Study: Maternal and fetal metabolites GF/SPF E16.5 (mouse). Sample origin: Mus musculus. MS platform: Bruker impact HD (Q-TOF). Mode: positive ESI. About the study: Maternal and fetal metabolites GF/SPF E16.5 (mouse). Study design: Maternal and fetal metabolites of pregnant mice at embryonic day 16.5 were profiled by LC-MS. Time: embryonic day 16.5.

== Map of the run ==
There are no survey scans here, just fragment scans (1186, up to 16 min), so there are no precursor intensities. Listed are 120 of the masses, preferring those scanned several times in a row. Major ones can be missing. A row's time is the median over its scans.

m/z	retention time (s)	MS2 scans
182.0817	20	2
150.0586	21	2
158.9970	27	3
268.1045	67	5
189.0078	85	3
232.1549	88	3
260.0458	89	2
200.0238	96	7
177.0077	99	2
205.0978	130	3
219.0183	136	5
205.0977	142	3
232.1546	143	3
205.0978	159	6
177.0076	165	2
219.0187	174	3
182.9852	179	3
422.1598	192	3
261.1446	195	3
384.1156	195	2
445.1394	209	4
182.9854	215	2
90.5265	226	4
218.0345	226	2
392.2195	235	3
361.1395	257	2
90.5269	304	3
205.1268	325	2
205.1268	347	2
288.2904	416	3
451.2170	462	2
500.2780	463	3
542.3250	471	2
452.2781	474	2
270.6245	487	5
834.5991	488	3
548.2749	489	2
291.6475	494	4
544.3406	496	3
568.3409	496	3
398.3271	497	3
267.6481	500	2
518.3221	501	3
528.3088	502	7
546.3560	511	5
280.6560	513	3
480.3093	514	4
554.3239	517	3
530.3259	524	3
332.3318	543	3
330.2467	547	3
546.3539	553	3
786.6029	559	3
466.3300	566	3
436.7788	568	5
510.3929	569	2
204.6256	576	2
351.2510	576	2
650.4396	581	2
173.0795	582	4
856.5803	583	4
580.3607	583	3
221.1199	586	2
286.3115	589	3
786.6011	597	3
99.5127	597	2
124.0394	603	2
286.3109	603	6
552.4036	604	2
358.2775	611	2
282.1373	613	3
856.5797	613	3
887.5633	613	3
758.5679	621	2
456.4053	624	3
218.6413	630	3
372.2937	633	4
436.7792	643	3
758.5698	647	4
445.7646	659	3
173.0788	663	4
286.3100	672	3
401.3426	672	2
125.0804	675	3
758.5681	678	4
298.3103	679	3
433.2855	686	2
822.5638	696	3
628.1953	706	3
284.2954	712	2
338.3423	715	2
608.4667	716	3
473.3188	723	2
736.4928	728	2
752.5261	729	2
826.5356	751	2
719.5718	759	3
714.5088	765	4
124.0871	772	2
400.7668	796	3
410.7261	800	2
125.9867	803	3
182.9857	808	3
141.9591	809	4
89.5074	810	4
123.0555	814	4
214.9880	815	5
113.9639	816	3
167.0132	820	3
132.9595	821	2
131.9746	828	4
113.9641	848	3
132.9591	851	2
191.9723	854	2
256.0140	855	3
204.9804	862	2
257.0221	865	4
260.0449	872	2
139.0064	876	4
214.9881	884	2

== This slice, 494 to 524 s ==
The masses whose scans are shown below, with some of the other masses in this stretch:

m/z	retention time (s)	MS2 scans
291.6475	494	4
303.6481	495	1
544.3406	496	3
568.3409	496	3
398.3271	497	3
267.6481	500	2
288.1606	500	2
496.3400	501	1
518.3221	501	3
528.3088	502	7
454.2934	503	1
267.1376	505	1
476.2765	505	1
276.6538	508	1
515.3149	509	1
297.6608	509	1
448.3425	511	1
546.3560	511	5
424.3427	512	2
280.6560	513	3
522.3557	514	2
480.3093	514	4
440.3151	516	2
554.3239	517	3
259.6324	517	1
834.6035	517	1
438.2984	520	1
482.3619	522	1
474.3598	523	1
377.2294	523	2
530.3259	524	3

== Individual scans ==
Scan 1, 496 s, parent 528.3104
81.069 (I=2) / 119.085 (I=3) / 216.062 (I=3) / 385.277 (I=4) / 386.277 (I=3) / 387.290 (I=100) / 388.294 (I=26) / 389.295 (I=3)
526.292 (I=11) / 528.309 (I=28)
[M+H]+ of LPE 22:5, C27H46NO7P (rule-based lipid annotation).
Peak assignments: 387.290 C25H39O3+ | 528.309 precursor

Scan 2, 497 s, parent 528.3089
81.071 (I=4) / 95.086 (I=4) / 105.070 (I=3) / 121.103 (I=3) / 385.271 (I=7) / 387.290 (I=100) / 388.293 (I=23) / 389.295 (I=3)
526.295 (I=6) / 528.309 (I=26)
Level 3: LPE 22:5 | C27H46NO7P | [M+H]+.
Peak assignments: 95.086 C7H11+ | 385.271 C18H42O6P+ | 387.290 C25H39O3+ | 528.309 precursor

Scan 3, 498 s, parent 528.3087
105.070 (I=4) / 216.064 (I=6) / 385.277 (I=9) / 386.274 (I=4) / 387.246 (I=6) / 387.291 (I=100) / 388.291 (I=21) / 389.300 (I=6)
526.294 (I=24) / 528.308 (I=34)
Fragments are those of a lysophosphatidylethanolamine. Mass fits LPE 22:5, C27H46NO7P, as [M+H]+.
Peak assignments: 216.064 C5H15NO6P+ | 387.291 C25H39O3+ | 528.308 precursor

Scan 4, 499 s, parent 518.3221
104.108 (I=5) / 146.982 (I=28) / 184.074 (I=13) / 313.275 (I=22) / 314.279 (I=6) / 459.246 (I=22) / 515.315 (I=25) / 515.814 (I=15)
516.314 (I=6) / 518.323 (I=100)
Composition C24H50NNaO7P+; not identified further. This scan alone may not settle the call.

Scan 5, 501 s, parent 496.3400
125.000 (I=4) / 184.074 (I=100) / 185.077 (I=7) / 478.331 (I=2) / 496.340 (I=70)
Composition C24H51NO7P+; not identified further.
Peak assignments: 125.000 C2H6O4P+ | 184.074 C5H15NO4P+ | 496.340 precursor

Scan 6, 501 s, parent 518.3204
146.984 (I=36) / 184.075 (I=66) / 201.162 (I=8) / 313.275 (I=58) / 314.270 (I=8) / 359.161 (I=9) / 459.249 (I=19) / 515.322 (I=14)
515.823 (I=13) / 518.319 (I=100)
Precursor loses C3H9N to 459.249. No formula scored well. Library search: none.

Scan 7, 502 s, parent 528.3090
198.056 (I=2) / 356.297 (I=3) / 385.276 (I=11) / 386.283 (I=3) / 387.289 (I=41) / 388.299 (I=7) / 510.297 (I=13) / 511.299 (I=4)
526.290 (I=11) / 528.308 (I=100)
LPE 22:5, C27H46NO7P, [M+H]+; lysophosphatidylethanolamine by its class-specific fragments.
Peak assignments: 198.056 C12H8NO2+ | 356.297 C24H38NO+ | 385.276 C25H37O3+ | 386.283 C21H41NO3P+ | 388.299 C21H43NO3P+ | 528.308 precursor

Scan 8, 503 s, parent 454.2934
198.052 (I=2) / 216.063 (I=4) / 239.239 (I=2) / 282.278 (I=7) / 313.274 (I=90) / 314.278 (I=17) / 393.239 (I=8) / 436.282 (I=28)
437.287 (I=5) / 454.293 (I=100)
Level 3: LPE 16:0 | C21H44NO7P | [M+H]+.
Peak assignments: 216.063 C5H15NO6P+ | 313.274 C19H37O3+ | 436.282 C21H43NO6P+ (loss of H2O) | 454.293 precursor

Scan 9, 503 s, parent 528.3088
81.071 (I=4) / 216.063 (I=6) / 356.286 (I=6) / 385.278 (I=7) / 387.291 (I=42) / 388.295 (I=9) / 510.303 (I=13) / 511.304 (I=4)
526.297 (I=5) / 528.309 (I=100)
Lipid: LPE 22:5 (C27H46NO7P, [M+H]+). Double-bond position and branching are not determined.
Peak assignments: 216.063 C5H15NO6P+ | 387.291 C25H39O3+ | 528.309 precursor

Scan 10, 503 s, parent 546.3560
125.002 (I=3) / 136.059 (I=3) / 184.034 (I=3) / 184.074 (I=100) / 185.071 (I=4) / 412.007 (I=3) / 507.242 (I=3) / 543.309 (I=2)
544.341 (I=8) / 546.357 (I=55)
Likely formula C28H52NO7P ([M+H]+, ion C28H53NO7P+). This scan alone may not settle the call.
Peak assignments: 184.074 C5H15NO4P+ | 546.357 precursor

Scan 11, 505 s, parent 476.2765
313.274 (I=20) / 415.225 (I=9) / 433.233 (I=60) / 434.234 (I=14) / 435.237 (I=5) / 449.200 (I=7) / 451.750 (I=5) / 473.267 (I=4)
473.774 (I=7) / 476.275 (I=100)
Elutes with scan 8, and the two masses fit one molecule, C21H44NO7P, as [M+H]+ there and [M+Na]+ here. Probably LPE 16:0, C21H44NO7P, as [M+Na]+.
Peak assignments: 313.274 C19H37O3+ | 415.225 C19H37NaO6P+ (loss of C2H7NO) | 433.233 C19H39NaO7P+ (loss of C2H5N) | 476.275 precursor

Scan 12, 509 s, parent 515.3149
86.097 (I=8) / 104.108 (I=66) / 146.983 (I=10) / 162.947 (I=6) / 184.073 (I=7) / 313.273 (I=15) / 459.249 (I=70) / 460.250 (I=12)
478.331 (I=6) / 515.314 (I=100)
No formula scored well. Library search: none.

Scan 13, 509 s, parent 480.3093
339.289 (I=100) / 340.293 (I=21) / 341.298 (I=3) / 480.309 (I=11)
Level 3: LPE 18:1 | C23H46NO7P | [M+H]+.
Peak assignments: 339.289 C21H39O3+ | 480.309 precursor

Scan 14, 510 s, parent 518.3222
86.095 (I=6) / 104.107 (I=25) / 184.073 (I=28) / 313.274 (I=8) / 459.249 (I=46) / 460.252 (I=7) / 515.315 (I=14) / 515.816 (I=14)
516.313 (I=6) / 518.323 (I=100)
Probably LPC 16:0, C24H50NO7P, as [M+Na]+. This scan alone may not settle the call.
Peak assignments: 104.107 C5H14NO+ | 313.274 C19H37O3+ | 459.249 C21H41NaO7P+ (loss of C3H9N) | 518.323 precursor

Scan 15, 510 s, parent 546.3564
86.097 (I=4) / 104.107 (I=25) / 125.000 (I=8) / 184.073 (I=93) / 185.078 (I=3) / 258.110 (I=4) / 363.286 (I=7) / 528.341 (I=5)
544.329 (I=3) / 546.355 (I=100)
Probably LPC 20:3, C28H52NO7P, as [M+H]+.
Peak assignments: 86.097 C5H12N+ | 104.107 C5H14NO+ | 125.000 C2H6O4P+ | 184.073 C5H15NO4P+ | 546.355 precursor

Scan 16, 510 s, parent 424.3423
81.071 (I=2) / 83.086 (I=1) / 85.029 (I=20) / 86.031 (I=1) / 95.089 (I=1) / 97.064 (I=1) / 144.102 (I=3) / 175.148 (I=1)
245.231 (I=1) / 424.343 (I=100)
Composition C25H46NO4+; not identified further. Class: Fatty Acyls.
Peak assignments: 81.071 C6H9+ | 85.029 C4H5O2+ | 144.102 C7H14NO2+ | 424.343 precursor

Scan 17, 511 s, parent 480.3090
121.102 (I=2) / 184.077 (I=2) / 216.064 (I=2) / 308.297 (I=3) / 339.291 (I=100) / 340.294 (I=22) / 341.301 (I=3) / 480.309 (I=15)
Fragments are those of a lysophosphatidylethanolamine. Mass fits LPE 18:1, C23H46NO7P, as [M+H]+. Double-bond position and branching are not determined.
Peak assignments: 339.291 C21H39O3+ | 480.309 precursor

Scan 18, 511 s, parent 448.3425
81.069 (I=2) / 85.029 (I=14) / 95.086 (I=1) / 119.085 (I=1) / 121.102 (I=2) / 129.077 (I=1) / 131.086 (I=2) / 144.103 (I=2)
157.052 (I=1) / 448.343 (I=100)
Lipid: CAR 20:4 (C27H45NO4, [M+H]+).
Peak assignments: 81.069 C6H9+ | 85.029 C4H5O2+ | 95.086 C7H11+ | 121.102 C9H13+ | 131.086 C10H11+ | 448.343 precursor

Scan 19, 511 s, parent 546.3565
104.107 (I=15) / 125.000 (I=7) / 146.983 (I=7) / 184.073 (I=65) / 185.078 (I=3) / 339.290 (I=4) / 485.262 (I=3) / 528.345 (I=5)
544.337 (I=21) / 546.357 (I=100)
Probably LPC 20:3, C28H52NO7P, as [M+H]+.
Peak assignments: 104.107 C5H14NO+ | 125.000 C2H6O4P+ | 184.073 C5H15NO4P+ | 339.290 C21H39O3+ | 528.345 C28H51NO6P+ (loss of H2O) | 546.357 precursor

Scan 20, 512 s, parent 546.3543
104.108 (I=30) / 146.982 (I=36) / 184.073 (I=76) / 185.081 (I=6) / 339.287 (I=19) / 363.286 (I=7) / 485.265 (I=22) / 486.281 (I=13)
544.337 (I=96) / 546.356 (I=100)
Composition C28H53NO7P+; not identified further. This scan alone may not settle the call.

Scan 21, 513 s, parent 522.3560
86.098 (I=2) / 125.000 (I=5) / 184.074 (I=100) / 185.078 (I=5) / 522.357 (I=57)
Composition C26H53NO7P+; not identified further.
Peak assignments: 125.000 C2H6O4P+ | 184.074 C5H15NO4P+ | 522.357 precursor

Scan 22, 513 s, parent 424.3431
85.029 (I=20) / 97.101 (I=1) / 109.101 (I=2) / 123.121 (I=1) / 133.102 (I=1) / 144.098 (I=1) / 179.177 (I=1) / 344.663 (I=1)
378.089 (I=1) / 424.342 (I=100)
Composition C25H46NO4+; not identified further.
Peak assignments: 85.029 C4H5O2+ | 97.101 C7H13+ | 109.101 C8H13+ | 133.102 C10H13+ | 424.342 precursor

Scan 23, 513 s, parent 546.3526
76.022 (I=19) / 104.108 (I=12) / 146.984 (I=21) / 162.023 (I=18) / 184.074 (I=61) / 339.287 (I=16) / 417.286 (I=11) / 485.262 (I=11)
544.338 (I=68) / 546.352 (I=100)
Ion formula probably C26H54NNaO7P+.
Peak assignments: 104.108 C5H14NO+ | 146.984 C4H4O4P+ | 339.287 C19H40NaO3+ | 546.352 precursor

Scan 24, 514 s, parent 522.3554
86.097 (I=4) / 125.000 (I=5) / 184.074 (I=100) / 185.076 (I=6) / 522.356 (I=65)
Composition C26H53NO7P+; not identified further.
Peak assignments: 86.097 C5H12N+ | 125.000 C2H6O4P+ | 184.074 C5H15NO4P+ | 522.356 precursor

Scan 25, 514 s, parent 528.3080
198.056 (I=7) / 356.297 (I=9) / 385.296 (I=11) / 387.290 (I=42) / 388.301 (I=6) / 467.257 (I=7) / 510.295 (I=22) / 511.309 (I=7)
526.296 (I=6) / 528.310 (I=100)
Ion formula probably C27H47NO7P+. Class: Glycerophospholipids.
Peak assignments: 198.056 C12H8NO2+ | 356.297 C24H38NO+ | 387.290 C25H39O3+ | 467.257 C25H40O6P+ (loss of C2H7NO) | 511.309 C27H46NO6P+• | 528.310 precursor

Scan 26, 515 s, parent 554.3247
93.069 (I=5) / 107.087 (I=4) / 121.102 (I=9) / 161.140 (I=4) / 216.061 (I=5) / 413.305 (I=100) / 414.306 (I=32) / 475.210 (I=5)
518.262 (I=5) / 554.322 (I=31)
Fragments are those of a lysophosphatidylethanolamine. Mass fits LPE 24:6, C29H48NO7P, as [M+H]+.
Peak assignments: 93.069 C7H9+ | 121.102 C9H13+ | 413.305 C27H41O3+ | 554.322 precursor

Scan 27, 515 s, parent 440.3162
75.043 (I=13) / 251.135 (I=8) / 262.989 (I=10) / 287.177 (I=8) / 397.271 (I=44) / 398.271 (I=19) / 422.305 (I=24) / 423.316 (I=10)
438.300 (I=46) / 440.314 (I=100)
Precursor loses H2O to 422.305. No formula scored well. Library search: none.

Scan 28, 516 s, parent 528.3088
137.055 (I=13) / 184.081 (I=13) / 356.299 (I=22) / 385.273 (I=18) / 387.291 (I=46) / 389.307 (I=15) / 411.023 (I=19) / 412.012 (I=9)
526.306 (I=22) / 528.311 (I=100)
Level 3: LPE 22:5 | C27H46NO7P | [M+H]+.
Peak assignments: 385.273 C18H42O6P+ | 387.291 C25H39O3+ | 389.307 C25H41O3+

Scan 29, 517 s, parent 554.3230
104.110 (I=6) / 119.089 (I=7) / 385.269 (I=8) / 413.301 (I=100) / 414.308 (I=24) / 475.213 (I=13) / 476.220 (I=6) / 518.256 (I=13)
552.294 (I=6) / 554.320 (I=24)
Composition C29H49NO7P+; not identified further. This scan alone may not settle the call.

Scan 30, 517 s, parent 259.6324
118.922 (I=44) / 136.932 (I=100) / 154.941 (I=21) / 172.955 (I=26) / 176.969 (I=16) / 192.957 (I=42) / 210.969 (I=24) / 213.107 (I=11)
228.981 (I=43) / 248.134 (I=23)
Likely inorganic or metal-containing ion.

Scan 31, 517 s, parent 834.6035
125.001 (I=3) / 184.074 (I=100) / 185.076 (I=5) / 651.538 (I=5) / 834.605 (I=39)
PC 40:6, C48H84NO8P, [M+H]+; phosphatidylcholine by its class-specific fragments. Sum composition; the individual chains are not resolved.
Peak assignments: 184.074 C5H15NO4P+ | 651.538 C43H71O4+ | 834.605 precursor

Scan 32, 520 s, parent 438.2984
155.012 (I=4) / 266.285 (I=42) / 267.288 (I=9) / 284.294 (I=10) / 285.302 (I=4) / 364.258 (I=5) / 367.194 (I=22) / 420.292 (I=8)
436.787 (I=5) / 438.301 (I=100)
Composition C21H45NO6P+; not identified further.

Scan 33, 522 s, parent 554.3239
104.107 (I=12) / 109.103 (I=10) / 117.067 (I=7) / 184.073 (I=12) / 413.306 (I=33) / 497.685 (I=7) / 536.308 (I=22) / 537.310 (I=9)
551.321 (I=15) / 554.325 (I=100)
Composition C29H49NO7P+; not identified further. This scan alone may not settle the call.

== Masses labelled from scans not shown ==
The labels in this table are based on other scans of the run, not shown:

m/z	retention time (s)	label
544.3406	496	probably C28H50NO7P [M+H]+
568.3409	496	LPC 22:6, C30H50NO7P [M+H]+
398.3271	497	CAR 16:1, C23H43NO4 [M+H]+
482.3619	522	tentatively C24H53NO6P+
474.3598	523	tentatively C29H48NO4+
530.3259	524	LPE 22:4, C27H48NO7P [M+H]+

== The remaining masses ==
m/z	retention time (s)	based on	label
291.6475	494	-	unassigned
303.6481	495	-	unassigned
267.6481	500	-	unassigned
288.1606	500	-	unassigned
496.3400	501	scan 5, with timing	probably [M+H]+ of the molecule that gives 518.3221 (likely LPC 16:0)
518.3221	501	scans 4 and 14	likely LPC 16:0, C24H50NO7P [M+Na]+
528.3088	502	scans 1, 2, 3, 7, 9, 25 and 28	LPE 22:5, C27H46NO7P [M+H]+
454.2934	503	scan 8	LPE 16:0, C21H44NO7P [M+H]+
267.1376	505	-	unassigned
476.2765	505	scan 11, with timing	probably [M+Na]+ of the molecule that gives 454.2934 (LPE 16:0)
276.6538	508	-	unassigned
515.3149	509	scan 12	unassigned
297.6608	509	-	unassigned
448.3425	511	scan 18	CAR 20:4, C27H45NO4 [M+H]+
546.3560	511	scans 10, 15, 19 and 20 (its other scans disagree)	likely LPC 20:3, C28H52NO7P [M+H]+
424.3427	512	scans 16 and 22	C25H46NO4+
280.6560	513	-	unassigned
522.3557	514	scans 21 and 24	C26H53NO7P+
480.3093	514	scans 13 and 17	LPE 18:1, C23H46NO7P [M+H]+
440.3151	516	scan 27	unassigned
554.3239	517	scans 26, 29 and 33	LPE 24:6, C29H48NO7P [M+H]+
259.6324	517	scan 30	probably an inorganic or metal-containing ion
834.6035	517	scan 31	PC 40:6, C48H84NO8P [M+H]+
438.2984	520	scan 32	probably C21H45NO6P+
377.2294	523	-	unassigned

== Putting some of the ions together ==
- At 501 s, 2 masses probably come from one molecule, likely LPC 16:0 (C24H50NO7P): 518.3221 [M+Na]+ and 496.3400 [M+H]+.
- At 503 s, 2 masses probably come from one molecule, LPE 16:0 (C21H44NO7P): 454.2934 [M+H]+ and 476.2765 [M+Na]+.